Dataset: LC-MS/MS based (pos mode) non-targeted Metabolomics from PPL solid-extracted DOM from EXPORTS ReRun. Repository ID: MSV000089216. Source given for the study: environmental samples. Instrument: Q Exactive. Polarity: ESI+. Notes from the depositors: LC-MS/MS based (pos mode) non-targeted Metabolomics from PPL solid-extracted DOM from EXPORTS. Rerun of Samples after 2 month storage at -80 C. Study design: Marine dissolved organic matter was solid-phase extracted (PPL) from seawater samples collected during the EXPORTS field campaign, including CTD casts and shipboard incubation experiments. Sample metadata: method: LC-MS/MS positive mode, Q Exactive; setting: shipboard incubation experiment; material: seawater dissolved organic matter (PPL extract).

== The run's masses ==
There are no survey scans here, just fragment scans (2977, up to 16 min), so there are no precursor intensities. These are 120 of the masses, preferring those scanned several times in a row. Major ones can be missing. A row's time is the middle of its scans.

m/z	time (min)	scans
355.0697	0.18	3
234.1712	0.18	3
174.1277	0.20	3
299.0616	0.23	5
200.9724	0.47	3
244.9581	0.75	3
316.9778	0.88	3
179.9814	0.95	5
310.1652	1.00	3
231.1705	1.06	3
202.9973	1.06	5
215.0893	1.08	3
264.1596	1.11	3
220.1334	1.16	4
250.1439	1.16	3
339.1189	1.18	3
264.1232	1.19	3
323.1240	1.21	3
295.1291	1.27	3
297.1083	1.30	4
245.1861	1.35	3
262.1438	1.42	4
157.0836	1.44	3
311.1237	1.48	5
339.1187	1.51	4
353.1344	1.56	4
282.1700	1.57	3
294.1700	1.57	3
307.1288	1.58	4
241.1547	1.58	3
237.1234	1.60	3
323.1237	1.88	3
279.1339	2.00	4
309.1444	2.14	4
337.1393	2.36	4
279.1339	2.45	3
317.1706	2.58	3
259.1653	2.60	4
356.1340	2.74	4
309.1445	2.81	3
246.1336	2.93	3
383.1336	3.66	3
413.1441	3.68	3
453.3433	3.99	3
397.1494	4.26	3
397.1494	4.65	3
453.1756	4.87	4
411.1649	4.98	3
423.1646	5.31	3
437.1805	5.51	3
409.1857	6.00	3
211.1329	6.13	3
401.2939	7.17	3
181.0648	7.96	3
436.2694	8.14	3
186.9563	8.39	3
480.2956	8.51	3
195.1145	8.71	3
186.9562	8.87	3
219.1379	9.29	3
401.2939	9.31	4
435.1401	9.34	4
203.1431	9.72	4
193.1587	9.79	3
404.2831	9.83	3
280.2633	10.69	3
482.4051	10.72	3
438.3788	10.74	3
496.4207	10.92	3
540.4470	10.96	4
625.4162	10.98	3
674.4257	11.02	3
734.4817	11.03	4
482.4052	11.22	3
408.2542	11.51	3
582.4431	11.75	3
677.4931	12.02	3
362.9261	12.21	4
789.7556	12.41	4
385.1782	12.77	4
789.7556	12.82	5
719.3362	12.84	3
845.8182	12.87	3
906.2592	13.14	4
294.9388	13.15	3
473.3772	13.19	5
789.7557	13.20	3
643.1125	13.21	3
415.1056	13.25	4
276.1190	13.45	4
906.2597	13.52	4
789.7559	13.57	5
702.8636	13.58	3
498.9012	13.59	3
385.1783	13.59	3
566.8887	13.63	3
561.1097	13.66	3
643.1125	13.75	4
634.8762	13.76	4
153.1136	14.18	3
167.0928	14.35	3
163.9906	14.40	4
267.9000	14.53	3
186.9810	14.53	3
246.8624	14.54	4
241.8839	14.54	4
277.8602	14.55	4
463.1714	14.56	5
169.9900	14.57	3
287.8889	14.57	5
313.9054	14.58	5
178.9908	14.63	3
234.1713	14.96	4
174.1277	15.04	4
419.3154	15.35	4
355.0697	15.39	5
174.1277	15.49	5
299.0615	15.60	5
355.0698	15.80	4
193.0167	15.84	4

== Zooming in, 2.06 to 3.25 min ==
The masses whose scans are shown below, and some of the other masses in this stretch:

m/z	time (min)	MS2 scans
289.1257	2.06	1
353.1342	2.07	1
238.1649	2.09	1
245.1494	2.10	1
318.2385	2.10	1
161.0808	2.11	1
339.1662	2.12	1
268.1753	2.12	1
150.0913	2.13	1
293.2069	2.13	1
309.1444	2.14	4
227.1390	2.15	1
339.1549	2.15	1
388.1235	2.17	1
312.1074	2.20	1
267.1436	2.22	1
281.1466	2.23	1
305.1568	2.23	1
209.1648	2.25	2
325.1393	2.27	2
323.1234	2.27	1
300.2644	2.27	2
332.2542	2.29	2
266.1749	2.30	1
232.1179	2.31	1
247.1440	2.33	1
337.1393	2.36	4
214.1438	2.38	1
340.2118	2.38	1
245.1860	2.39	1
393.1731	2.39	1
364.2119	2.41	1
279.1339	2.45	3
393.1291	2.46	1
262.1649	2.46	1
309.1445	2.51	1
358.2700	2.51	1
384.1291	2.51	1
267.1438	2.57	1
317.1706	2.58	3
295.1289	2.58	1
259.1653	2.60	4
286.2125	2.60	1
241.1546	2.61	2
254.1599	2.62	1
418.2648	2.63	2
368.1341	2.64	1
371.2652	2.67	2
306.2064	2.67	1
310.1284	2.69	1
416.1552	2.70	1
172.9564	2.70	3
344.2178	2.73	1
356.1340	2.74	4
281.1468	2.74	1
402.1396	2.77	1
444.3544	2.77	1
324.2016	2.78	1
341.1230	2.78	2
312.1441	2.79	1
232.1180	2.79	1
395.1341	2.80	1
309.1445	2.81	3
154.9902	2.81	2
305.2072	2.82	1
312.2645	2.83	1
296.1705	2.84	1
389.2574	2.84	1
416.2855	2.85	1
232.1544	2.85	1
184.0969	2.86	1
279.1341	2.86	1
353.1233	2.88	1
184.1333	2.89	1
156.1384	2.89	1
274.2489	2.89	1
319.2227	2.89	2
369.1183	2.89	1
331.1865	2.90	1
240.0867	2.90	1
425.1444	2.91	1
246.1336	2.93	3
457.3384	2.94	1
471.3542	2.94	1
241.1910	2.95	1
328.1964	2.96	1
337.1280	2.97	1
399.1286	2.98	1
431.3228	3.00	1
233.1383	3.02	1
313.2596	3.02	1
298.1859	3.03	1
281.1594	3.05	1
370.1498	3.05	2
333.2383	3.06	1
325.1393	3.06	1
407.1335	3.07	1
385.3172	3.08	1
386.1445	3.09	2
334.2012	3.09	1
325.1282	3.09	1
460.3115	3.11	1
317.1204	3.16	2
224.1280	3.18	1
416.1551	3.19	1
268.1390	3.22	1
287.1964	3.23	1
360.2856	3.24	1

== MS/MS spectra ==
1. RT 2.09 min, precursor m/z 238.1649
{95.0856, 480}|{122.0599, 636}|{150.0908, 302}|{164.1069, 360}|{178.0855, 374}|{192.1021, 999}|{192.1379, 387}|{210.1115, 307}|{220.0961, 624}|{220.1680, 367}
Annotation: Unassigned.

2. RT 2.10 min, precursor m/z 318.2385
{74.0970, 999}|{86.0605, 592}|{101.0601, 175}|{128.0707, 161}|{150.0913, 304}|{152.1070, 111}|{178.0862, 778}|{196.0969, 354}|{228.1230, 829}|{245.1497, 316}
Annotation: Ion formula probably C15H32N3O4+. Confidence 0.54.
Annotated peaks: 245.1497 C11H21N2O4+ (C4H11N lost); 152.1070 C9H14NO+; 150.0913 C9H12NO+; 128.0707 C6H10NO2+; 101.0601 C5H9O2+; 86.0605 C4H8NO+; 74.0970 C4H12N+

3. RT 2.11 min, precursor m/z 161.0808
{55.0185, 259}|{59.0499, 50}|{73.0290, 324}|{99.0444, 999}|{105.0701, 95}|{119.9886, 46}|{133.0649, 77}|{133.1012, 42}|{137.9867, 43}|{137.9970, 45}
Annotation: Ion C7H13O4+, likely [M+H]+ of C7H12O4; structure open. Confidence 0.81.
Annotated peaks: 99.0444 C5H7O2+ (C2H6O2 lost); 73.0290 C3H5O2+ (C4H8O2 lost); 59.0499 C3H7O+; 55.0185 C3H3O+

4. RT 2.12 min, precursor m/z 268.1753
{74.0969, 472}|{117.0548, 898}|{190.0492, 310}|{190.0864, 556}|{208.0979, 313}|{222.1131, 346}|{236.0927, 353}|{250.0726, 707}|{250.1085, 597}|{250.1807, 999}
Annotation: Ion formula probably C11H26NO6+. The call may need more than this one scan.

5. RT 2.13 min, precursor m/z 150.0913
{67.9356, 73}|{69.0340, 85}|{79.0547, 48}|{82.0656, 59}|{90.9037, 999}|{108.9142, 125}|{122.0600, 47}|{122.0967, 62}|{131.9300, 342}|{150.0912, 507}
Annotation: Ion formula probably C9H12NO+.

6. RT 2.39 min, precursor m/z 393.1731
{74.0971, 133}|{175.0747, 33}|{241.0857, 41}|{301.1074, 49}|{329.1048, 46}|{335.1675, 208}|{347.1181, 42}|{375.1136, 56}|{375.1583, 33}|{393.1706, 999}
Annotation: No annotation.

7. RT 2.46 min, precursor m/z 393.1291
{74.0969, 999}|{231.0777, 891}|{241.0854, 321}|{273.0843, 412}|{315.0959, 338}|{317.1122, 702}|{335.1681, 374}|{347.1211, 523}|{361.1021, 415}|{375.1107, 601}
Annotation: Precursor loses C6H10O5 to 231.0777. Small ions: 74.0969 C4H12N+.

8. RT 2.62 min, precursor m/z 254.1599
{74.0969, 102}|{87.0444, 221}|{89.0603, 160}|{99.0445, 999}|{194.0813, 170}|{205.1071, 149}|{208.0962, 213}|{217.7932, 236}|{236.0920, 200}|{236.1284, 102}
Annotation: Ion formula probably C10H24NO6+. Confidence 0.54.
Annotated peaks: 205.1071 C9H17O5+; 99.0445 C5H7O2+; 89.0603 C4H9O2+; 87.0444 C4H7O2+; 74.0969 C4H12N+

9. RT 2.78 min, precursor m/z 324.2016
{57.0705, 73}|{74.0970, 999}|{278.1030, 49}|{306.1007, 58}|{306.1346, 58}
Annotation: Small ions: 74.0970 C4H12N+. Candidate ion formulas, none certain: C14H30NO7+ 0.36.

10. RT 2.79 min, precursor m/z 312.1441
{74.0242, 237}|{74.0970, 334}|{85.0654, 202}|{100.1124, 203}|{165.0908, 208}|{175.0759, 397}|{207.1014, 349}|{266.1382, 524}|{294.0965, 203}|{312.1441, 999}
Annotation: Ion C15H22NO6+, likely [M+H]+ of C15H21NO6; structure open. Confidence 0.94.
Annotated peaks: 312.1441 C15H22NO6+ (precursor); 207.1014 C12H15O3+; 175.0759 C11H11O2+; 165.0908 C10H13O2+; 100.1124 C6H14N+; 85.0654 C5H9O+; 74.0970 C4H12N+; 74.0242 C2H4NO2+
Structure candidates for C15H21NO6 [M+H]+, most likely first: Domoic acid, CC(=CC=CC(C)C(=O)O)C1CNC(C(=O)O)C1CC(=O)O 40%; none of these 60%

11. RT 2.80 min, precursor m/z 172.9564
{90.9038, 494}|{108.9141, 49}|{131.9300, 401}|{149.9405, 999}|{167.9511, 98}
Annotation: Reads as inorganic or metal-containing ion. Confidence 0.80.

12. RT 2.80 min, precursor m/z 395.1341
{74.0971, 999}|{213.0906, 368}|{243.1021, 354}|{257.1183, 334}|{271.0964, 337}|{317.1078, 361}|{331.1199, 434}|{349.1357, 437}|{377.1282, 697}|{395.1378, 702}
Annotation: Ion C19H23O9+, likely [M+H]+ of C19H22O9; structure open. Confidence 0.87.
Annotated peaks: 395.1378 C19H23O9+ (precursor); 271.0964 C16H15O4+; 257.1183 C16H17O3+; 243.1021 C15H15O3+; 213.0906 C14H13O2+

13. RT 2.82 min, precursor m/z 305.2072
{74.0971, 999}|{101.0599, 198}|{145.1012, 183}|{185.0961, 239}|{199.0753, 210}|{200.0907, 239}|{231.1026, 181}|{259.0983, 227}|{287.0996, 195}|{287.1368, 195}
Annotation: Small ions: 101.0599 C5H9O2+, 74.0971 C4H12N+. Candidate ion formulas, none certain: C14H29N2O5+ 0.19.

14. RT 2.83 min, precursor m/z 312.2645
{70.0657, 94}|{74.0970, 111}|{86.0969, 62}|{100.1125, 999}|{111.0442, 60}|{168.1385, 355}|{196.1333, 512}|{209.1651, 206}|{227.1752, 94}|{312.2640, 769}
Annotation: Ion formula probably C17H34N3O2+. The call may need more than this one scan. Confidence 0.64.
Annotated peaks: 312.2640 C17H34N3O2+ (precursor); 227.1752 C12H23N2O2+ (C5H11N lost); 209.1651 C12H21N2O+; 196.1333 C11H18NO2+; 168.1385 C10H18NO+; 111.0442 C6H7O2+; 100.1125 C6H14N+; 86.0969 C5H12N+; 74.0970 C4H12N+; 70.0657 C4H8N+

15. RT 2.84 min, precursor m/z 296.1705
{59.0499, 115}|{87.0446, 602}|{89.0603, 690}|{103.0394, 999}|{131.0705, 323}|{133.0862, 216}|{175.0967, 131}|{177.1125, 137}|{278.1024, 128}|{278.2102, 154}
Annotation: [M+NH4]+ of C12H22O7; best candidate, uncertain: 1,4,7,10,13,16-hexaoxacyclooctadecan-2-one, O=C1COCCOCCOCCOCCOCCO1. Confidence 0.63.
Annotated peaks: 177.1125 C8H17O4+; 175.0967 C8H15O4+; 133.0862 C6H13O3+; 131.0705 C6H11O3+; 103.0394 C4H7O3+; 89.0603 C4H9O2+; 87.0446 C4H7O2+; 59.0499 C3H7O+
Structure candidates for C12H22O7 [M+NH4]+, most likely first: 1,4,7,10,13,16-hexaoxacyclooctadecan-2-one, O=C1COCCOCCOCCOCCOCCO1 63%; none of these 37%

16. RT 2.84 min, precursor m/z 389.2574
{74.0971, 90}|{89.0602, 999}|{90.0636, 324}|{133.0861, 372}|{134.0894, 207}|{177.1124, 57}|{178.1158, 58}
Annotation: Likely Octaethylene glycol, OCCOCCOCCOCCOCCOCCOCCOCCO (C16H34O9, [M+NH4]+). Confidence 0.85. Class: Organooxygen compounds. The selected precursor is its M+1 isotope peak.

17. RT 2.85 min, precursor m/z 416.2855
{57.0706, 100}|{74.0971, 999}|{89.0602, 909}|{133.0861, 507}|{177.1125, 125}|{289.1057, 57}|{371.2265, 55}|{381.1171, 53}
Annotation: Ion formula probably C18H42NO9+. Confidence 0.57.
Annotated peaks: 177.1125 C8H17O4+; 133.0861 C6H13O3+; 89.0602 C4H9O2+; 57.0706 C4H9+

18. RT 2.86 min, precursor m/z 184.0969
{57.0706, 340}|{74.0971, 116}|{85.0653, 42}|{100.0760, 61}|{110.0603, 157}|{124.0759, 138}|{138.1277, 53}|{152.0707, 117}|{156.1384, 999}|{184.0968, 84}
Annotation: Composition C9H14NO3+; not identified further.

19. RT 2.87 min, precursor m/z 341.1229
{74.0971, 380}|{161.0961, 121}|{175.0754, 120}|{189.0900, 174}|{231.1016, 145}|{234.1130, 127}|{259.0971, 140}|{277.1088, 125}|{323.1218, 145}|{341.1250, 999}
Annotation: Ion formula probably C16H21O8+. Confidence 0.65.
Annotated peaks: 341.1250 C16H21O8+ (precursor); 259.0971 C15H15O4+; 231.1016 C14H15O3+; 175.0754 C11H11O2+; 161.0961 C11H13O+

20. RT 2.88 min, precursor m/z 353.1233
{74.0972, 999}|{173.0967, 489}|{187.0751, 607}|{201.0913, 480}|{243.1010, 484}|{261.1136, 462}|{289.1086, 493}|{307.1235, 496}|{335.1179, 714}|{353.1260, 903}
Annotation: Ion C17H21O8+, likely [M+H]+ of C17H20O8; structure open. Confidence 0.85.
Annotated peaks: 353.1260 C17H21O8+ (precursor); 289.1086 C16H17O5+ (CH2O2 + H2O lost); 261.1136 C15H17O4+ (C2H4O4 lost); 201.0913 C13H13O2+; 187.0751 C12H11O2+; 173.0967 C12H13O+

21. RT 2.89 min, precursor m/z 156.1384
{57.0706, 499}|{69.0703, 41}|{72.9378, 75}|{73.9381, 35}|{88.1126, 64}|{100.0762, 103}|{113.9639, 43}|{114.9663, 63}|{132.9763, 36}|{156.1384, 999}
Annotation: Ion C9H18NO+, likely [M+H]+ of C9H17NO; structure open. Confidence 0.85.
Annotated peaks: 156.1384 C9H18NO+ (precursor); 100.0762 C5H10NO+ (C4H8 lost); 88.1126 C5H14N+ (C4H4O lost); 69.0703 C5H9+ (C4H9NO lost); 57.0706 C4H9+ (C5H9NO lost)

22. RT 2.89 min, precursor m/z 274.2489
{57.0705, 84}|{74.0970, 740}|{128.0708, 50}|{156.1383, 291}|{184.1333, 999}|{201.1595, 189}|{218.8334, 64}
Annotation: Small ions: 156.1383 C9H18NO+, 74.0970 C4H12N+. Candidate ion formulas, none certain: C14H32N3O2+ 0.20.

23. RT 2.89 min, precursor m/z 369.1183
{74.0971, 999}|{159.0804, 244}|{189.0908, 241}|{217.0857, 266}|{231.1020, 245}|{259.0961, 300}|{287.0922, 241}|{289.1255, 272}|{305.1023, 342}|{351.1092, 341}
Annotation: Ion C17H21O9+, likely [M+H]+ of C17H20O9; structure open. Confidence 0.83.
Annotated peaks: 305.1023 C16H17O6+ (CH2O2 + H2O lost); 287.0922 C16H15O5+; 259.0961 C15H15O4+; 231.1020 C14H15O3+; 217.0857 C13H13O3+; 189.0908 C12H13O2+; 159.0804 C11H11O+

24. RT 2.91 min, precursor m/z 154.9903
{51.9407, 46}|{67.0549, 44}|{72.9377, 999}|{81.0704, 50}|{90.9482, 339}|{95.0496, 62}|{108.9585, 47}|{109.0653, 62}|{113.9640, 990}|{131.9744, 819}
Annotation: Reads as inorganic or metal-containing ion. Confidence 0.80.

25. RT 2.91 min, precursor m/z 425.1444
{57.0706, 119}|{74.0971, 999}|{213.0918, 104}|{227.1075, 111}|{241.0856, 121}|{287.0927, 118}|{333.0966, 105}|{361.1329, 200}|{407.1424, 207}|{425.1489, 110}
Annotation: Ion formula probably C20H25O10+. This ion alone may not settle the call. Some main peaks are unassigned, so the spectrum may be mixed.

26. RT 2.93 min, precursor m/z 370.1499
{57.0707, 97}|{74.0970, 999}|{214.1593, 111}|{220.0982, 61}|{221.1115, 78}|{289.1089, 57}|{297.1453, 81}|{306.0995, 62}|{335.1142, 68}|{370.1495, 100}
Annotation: Ion formula probably C17H24NO8+. A better scan would help confirm this. Confidence 0.79.
Annotated peaks: 370.1495 C17H24NO8+ (precursor); 220.0982 C12H14NO3+; 214.1593 C15H20N+; 74.0970 C4H12N+; 57.0707 C4H9+

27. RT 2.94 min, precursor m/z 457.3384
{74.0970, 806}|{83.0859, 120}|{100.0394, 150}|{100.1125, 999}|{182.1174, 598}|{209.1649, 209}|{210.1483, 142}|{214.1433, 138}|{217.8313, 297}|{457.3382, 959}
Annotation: Ion C23H45N4O5+, likely [M+H]+ of C23H44N4O5; structure open. Confidence 0.89.
Annotated peaks: 457.3382 C23H45N4O5+ (precursor); 214.1433 C11H20NO3+; 209.1649 C12H21N2O+; 182.1174 C10H16NO2+; 100.1125 C6H14N+; 100.0394 C4H6NO2+; 83.0859 C6H11+; 74.0970 C4H12N+
Structure candidates for C23H44N4O5 [M+H]+, most likely first: COC(=O)CCC(=O)NCCCCCCNC(=O)CCCCC(=O)NCCCCCCN (in silico) 16%; none of these 84%

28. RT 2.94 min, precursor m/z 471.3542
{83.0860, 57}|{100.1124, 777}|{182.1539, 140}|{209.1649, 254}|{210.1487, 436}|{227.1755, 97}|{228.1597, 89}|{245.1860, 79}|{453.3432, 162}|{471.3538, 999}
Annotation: Tentatively NCCCCCCNC(=O)CCCCC(=O)NCCCCCCNC(=O)CCCCC(=O)O or a related isomer (C24H46N4O5, [M+H]+). Confidence 0.52.
Annotated peaks: 471.3538 C24H47N4O5+ (precursor); 453.3432 C24H45N4O4+ (H2O lost); 245.1860 C12H25N2O3+; 228.1597 C12H22NO3+; 227.1755 C12H23N2O2+; 210.1487 C12H20NO2+; 209.1649 C12H21N2O+; 182.1539 C11H20NO+; 100.1124 C6H14N+; 83.0860 C6H11+
Structure candidates for C24H46N4O5 [M+H]+, most likely first: NCCCCCCNC(=O)CCCCC(=O)NCCCCCCNC(=O)CCCCC(=O)O 40%; none of these 60%

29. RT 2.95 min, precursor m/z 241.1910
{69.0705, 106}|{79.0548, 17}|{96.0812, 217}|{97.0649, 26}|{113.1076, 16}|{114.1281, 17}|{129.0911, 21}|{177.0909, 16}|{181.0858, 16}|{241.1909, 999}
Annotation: Ion formula probably C13H25N2O2+. Confidence 0.75.
Annotated peaks: 241.1909 C13H25N2O2+ (precursor); 129.0911 C7H13O2+; 114.1281 C7H16N+; 113.1076 C6H13N2+; 97.0649 C6H9O+; 96.0812 C6H10N+; 79.0548 C6H7+; 69.0705 C5H9+

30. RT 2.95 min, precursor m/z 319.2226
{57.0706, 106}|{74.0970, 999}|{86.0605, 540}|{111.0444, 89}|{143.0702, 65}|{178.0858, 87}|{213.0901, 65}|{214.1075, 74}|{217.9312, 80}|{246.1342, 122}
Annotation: Ion formula probably C15H31N2O5+. This ion alone may not settle the call. Confidence 0.68.
Annotated peaks: 246.1342 C11H20NO5+ (C4H11N lost); 143.0702 C7H11O3+; 111.0444 C6H7O2+; 86.0605 C4H8NO+; 74.0970 C4H12N+; 57.0706 C4H9+

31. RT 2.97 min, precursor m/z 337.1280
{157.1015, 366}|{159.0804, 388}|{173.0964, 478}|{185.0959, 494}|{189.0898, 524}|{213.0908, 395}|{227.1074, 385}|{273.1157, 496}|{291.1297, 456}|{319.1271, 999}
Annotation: Small ions: 159.0804 C11H11O+, 157.1015 C12H13+.

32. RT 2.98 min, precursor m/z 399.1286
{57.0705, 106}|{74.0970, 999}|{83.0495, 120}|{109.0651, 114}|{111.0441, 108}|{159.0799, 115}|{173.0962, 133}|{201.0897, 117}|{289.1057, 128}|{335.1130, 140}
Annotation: Ion formula probably C18H23O10+. A better scan would help confirm this.

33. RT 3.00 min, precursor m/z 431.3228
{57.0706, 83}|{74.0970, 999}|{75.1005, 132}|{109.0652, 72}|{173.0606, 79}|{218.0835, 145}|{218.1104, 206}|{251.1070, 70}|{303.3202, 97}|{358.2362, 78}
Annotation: Small ions: 109.0652 C7H9O+, 74.0970 C4H12N+.

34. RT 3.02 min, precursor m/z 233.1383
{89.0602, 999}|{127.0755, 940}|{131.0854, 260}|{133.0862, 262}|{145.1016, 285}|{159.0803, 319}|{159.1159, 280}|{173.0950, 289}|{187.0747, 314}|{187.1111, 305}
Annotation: Ion C11H21O5+, likely [M+H]+ of C11H20O5; structure open. Confidence 0.83.
Annotated peaks: 133.0862 C6H13O3+; 131.0854 C10H11+; 127.0755 C7H11O2+; 89.0602 C4H9O2+

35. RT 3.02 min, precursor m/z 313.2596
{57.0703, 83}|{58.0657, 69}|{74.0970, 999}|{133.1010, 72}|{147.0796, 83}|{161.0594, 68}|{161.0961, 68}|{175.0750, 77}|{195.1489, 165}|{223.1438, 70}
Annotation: Small ions: 133.1010 C10H13+, 74.0970 C4H12N+, 58.0657 C3H8N+, 57.0703 C4H9+. Candidate ion formulas, none certain: C16H33N4O2+ 0.16.

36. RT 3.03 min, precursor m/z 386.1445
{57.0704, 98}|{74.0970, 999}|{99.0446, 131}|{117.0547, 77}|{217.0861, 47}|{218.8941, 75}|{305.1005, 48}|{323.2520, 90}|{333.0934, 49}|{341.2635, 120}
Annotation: Ion formula probably C17H24NO9+. A better scan would help confirm this. Confidence 0.87.
Annotated peaks: 217.0861 C13H13O3+; 117.0547 C5H9O3+; 99.0446 C5H7O2+; 57.0704 C4H9+

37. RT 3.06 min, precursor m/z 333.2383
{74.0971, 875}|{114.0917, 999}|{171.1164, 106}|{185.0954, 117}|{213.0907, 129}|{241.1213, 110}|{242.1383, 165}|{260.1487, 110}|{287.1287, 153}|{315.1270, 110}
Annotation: Ion C16H33N2O5+, likely [M+NH4]+ of C16H29NO5; structure open. A better scan would help confirm this. Confidence 0.81.
Annotated peaks: 171.1164 C13H15+; 114.0917 C6H12NO+; 74.0971 C4H12N+

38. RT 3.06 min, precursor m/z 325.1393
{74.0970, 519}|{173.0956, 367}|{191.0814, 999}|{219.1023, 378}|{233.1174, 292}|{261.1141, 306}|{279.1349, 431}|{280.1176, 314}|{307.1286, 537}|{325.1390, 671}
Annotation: Ion formula probably C15H21N2O6+. Confidence 0.86.
Annotated peaks: 325.1390 C15H21N2O6+ (precursor); 307.1286 C15H19N2O5+ (H2O lost); 280.1176 C14H18NO5+ (CH3NO lost); 279.1349 C14H19N2O4+ (CH2O2 lost); 233.1174 C14H17O3+ (CH4N2O3 lost); 219.1023 C13H15O3+; 191.0814 C10H11N2O2+; 173.0956 C12H13O+; 74.0970 C4H12N+

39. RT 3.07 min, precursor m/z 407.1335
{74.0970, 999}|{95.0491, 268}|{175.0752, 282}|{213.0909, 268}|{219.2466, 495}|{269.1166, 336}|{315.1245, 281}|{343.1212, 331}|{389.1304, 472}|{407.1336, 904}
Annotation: Ion formula probably C20H23O9+. Confidence 0.87.
Annotated peaks: 407.1336 C20H23O9+ (precursor); 213.0909 C14H13O2+; 175.0752 C11H11O2+; 95.0491 C6H7O+

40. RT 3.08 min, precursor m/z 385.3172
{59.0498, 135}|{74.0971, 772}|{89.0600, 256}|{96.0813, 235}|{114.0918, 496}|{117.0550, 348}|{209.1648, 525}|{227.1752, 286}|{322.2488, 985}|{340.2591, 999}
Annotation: Precursor loses C2H7N to 340.2591. Small ions: 117.0550 C5H9O3+, 114.0918 C6H12NO+, 96.0813 C6H10N+, 89.0600 C4H9O2+, 74.0971 C4H12N+. Commonly read as 89.0600 (polyethylene glycol unit), though other structures fit.

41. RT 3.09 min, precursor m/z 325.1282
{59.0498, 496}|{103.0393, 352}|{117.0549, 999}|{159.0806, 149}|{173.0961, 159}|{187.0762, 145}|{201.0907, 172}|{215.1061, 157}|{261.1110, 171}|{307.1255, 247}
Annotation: Ion C16H21O7+, likely [M+H]+ of C16H20O7; structure open. Confidence 0.83.
Annotated peaks: 215.1061 C14H15O2+; 201.0907 C13H13O2+; 187.0762 C12H11O2+; 173.0961 C12H13O+; 159.0806 C11H11O+; 117.0549 C5H9O3+; 103.0393 C4H7O3+; 59.0498 C3H7O+

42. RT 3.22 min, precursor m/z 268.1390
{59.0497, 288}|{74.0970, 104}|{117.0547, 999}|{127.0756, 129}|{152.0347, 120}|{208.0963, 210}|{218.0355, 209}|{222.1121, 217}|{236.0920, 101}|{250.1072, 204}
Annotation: Ion formula probably C10H22NO7+. Confidence 0.57.
Annotated peaks: 152.0347 C7H6NO3+; 127.0756 C7H11O2+; 117.0547 C5H9O3+; 74.0970 C4H12N+; 59.0497 C3H7O+

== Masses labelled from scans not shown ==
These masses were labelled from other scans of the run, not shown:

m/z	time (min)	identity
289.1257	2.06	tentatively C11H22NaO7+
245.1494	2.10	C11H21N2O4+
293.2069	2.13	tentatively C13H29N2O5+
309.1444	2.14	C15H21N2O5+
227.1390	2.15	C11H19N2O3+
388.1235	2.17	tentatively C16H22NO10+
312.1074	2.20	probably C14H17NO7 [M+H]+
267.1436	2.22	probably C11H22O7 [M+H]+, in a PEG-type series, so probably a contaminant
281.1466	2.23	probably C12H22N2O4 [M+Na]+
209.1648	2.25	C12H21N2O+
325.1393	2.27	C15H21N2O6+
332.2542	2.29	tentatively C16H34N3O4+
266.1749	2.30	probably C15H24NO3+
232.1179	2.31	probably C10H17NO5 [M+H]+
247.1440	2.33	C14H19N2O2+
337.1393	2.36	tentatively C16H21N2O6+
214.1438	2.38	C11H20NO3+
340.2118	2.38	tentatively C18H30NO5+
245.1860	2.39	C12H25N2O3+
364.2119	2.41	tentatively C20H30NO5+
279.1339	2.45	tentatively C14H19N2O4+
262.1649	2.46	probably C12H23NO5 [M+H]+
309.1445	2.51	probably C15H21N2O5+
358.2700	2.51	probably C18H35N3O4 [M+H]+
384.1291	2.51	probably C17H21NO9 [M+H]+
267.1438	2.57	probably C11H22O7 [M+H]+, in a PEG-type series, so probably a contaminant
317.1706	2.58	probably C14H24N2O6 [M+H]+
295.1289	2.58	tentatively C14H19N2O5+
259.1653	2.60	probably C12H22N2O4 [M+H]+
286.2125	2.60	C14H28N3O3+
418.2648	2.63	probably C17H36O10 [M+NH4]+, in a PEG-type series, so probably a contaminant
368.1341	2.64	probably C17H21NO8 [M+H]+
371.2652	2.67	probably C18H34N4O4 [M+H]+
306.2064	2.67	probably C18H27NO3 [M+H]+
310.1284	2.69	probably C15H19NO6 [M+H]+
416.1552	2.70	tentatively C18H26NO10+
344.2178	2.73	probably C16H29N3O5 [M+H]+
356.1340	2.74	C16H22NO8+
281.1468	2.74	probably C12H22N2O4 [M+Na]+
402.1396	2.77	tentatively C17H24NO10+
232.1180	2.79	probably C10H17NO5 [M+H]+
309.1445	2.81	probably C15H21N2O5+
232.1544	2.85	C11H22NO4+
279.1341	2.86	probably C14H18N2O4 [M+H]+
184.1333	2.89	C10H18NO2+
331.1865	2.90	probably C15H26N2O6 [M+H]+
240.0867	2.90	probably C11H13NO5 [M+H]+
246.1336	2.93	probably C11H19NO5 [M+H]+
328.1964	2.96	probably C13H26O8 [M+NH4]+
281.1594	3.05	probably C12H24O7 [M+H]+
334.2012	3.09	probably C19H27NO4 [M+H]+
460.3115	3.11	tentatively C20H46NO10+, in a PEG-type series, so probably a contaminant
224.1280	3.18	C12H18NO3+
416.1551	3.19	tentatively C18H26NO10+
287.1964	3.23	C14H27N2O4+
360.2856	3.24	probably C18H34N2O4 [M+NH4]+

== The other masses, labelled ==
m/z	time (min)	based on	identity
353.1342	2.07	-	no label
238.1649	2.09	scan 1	no label
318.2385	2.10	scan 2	tentatively C15H32N3O4+
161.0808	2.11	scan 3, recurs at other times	probably C7H12O4 [M+H]+ (perhaps background, or a peak's tail)
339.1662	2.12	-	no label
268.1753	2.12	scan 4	tentatively C11H26NO6+
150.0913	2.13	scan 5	tentatively C9H12NO+
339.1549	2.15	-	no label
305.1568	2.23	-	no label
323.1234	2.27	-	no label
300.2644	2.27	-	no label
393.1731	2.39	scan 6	no label
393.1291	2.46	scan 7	no label
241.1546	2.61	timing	probably [M+H-H2O]+ of the molecule that gives 259.1653 (C12H22N2O4)
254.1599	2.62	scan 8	tentatively C10H24NO6+
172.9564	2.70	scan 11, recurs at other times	probably an inorganic or metal-containing ion (perhaps background, or a peak's tail)
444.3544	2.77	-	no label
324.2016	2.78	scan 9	no label
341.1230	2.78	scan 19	tentatively C16H21O8+
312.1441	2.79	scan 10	probably C15H21NO6 [M+H]+
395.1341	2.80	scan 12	probably C19H22O9 [M+H]+
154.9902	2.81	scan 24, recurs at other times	probably an inorganic or metal-containing ion (perhaps background, or a peak's tail)
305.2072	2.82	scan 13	no label
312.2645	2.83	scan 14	tentatively C17H34N3O2+
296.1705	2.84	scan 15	tentatively 1,4,7,10,13,16-hexaoxacyclooctadecan-2-one, C12H22O7 [M+NH4]+, usually a lab contaminant
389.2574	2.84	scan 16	perhaps an isotope peak of C16H38NO9+
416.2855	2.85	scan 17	tentatively C18H42NO9+, in a PEG-type series, so probably a contaminant
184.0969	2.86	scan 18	probably C9H14NO3+
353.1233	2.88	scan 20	probably C17H20O8 [M+H]+
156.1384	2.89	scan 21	probably C9H17NO [M+H]+
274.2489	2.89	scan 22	no label
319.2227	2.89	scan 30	tentatively C15H31N2O5+
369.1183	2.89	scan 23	probably C17H20O9 [M+H]+
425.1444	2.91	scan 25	tentatively C20H25O10+ (the spectrum may be mixed)
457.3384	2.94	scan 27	probably C23H44N4O5 [M+H]+
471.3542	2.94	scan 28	tentatively NCCCCCCNC(=O)CCCCC(=O)NCCCCCCNC(=O)CCCCC(=O)O or an isomer, C24H46N4O5 [M+H]+, usually a lab contaminant
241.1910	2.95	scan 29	tentatively C13H25N2O2+
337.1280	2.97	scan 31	no label
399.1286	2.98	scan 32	tentatively C18H23O10+
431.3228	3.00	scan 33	no label
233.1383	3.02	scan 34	probably C11H20O5 [M+H]+
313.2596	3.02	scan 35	no label
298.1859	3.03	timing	probably [M+NH4]+ of the molecule that gives 281.1594 (C12H24O7)
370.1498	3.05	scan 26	tentatively C17H24NO8+
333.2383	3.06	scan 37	probably C16H29NO5 [M+NH4]+
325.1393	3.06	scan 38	tentatively C15H21N2O6+
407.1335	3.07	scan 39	tentatively C20H23O9+
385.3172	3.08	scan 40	no label
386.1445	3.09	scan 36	tentatively C17H24NO9+
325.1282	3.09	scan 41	probably C16H20O7 [M+H]+
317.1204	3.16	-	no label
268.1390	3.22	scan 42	tentatively C10H22NO7+

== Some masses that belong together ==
- At 2.60 min, 2 masses probably come from one molecule, C12H22N2O4: 259.1653 [M+H]+ and 241.1546 [M+H-H2O]+.
- At 3.05 min, 2 masses probably come from one molecule, C12H24O7: 281.1594 [M+H]+ and 298.1859 [M+NH4]+.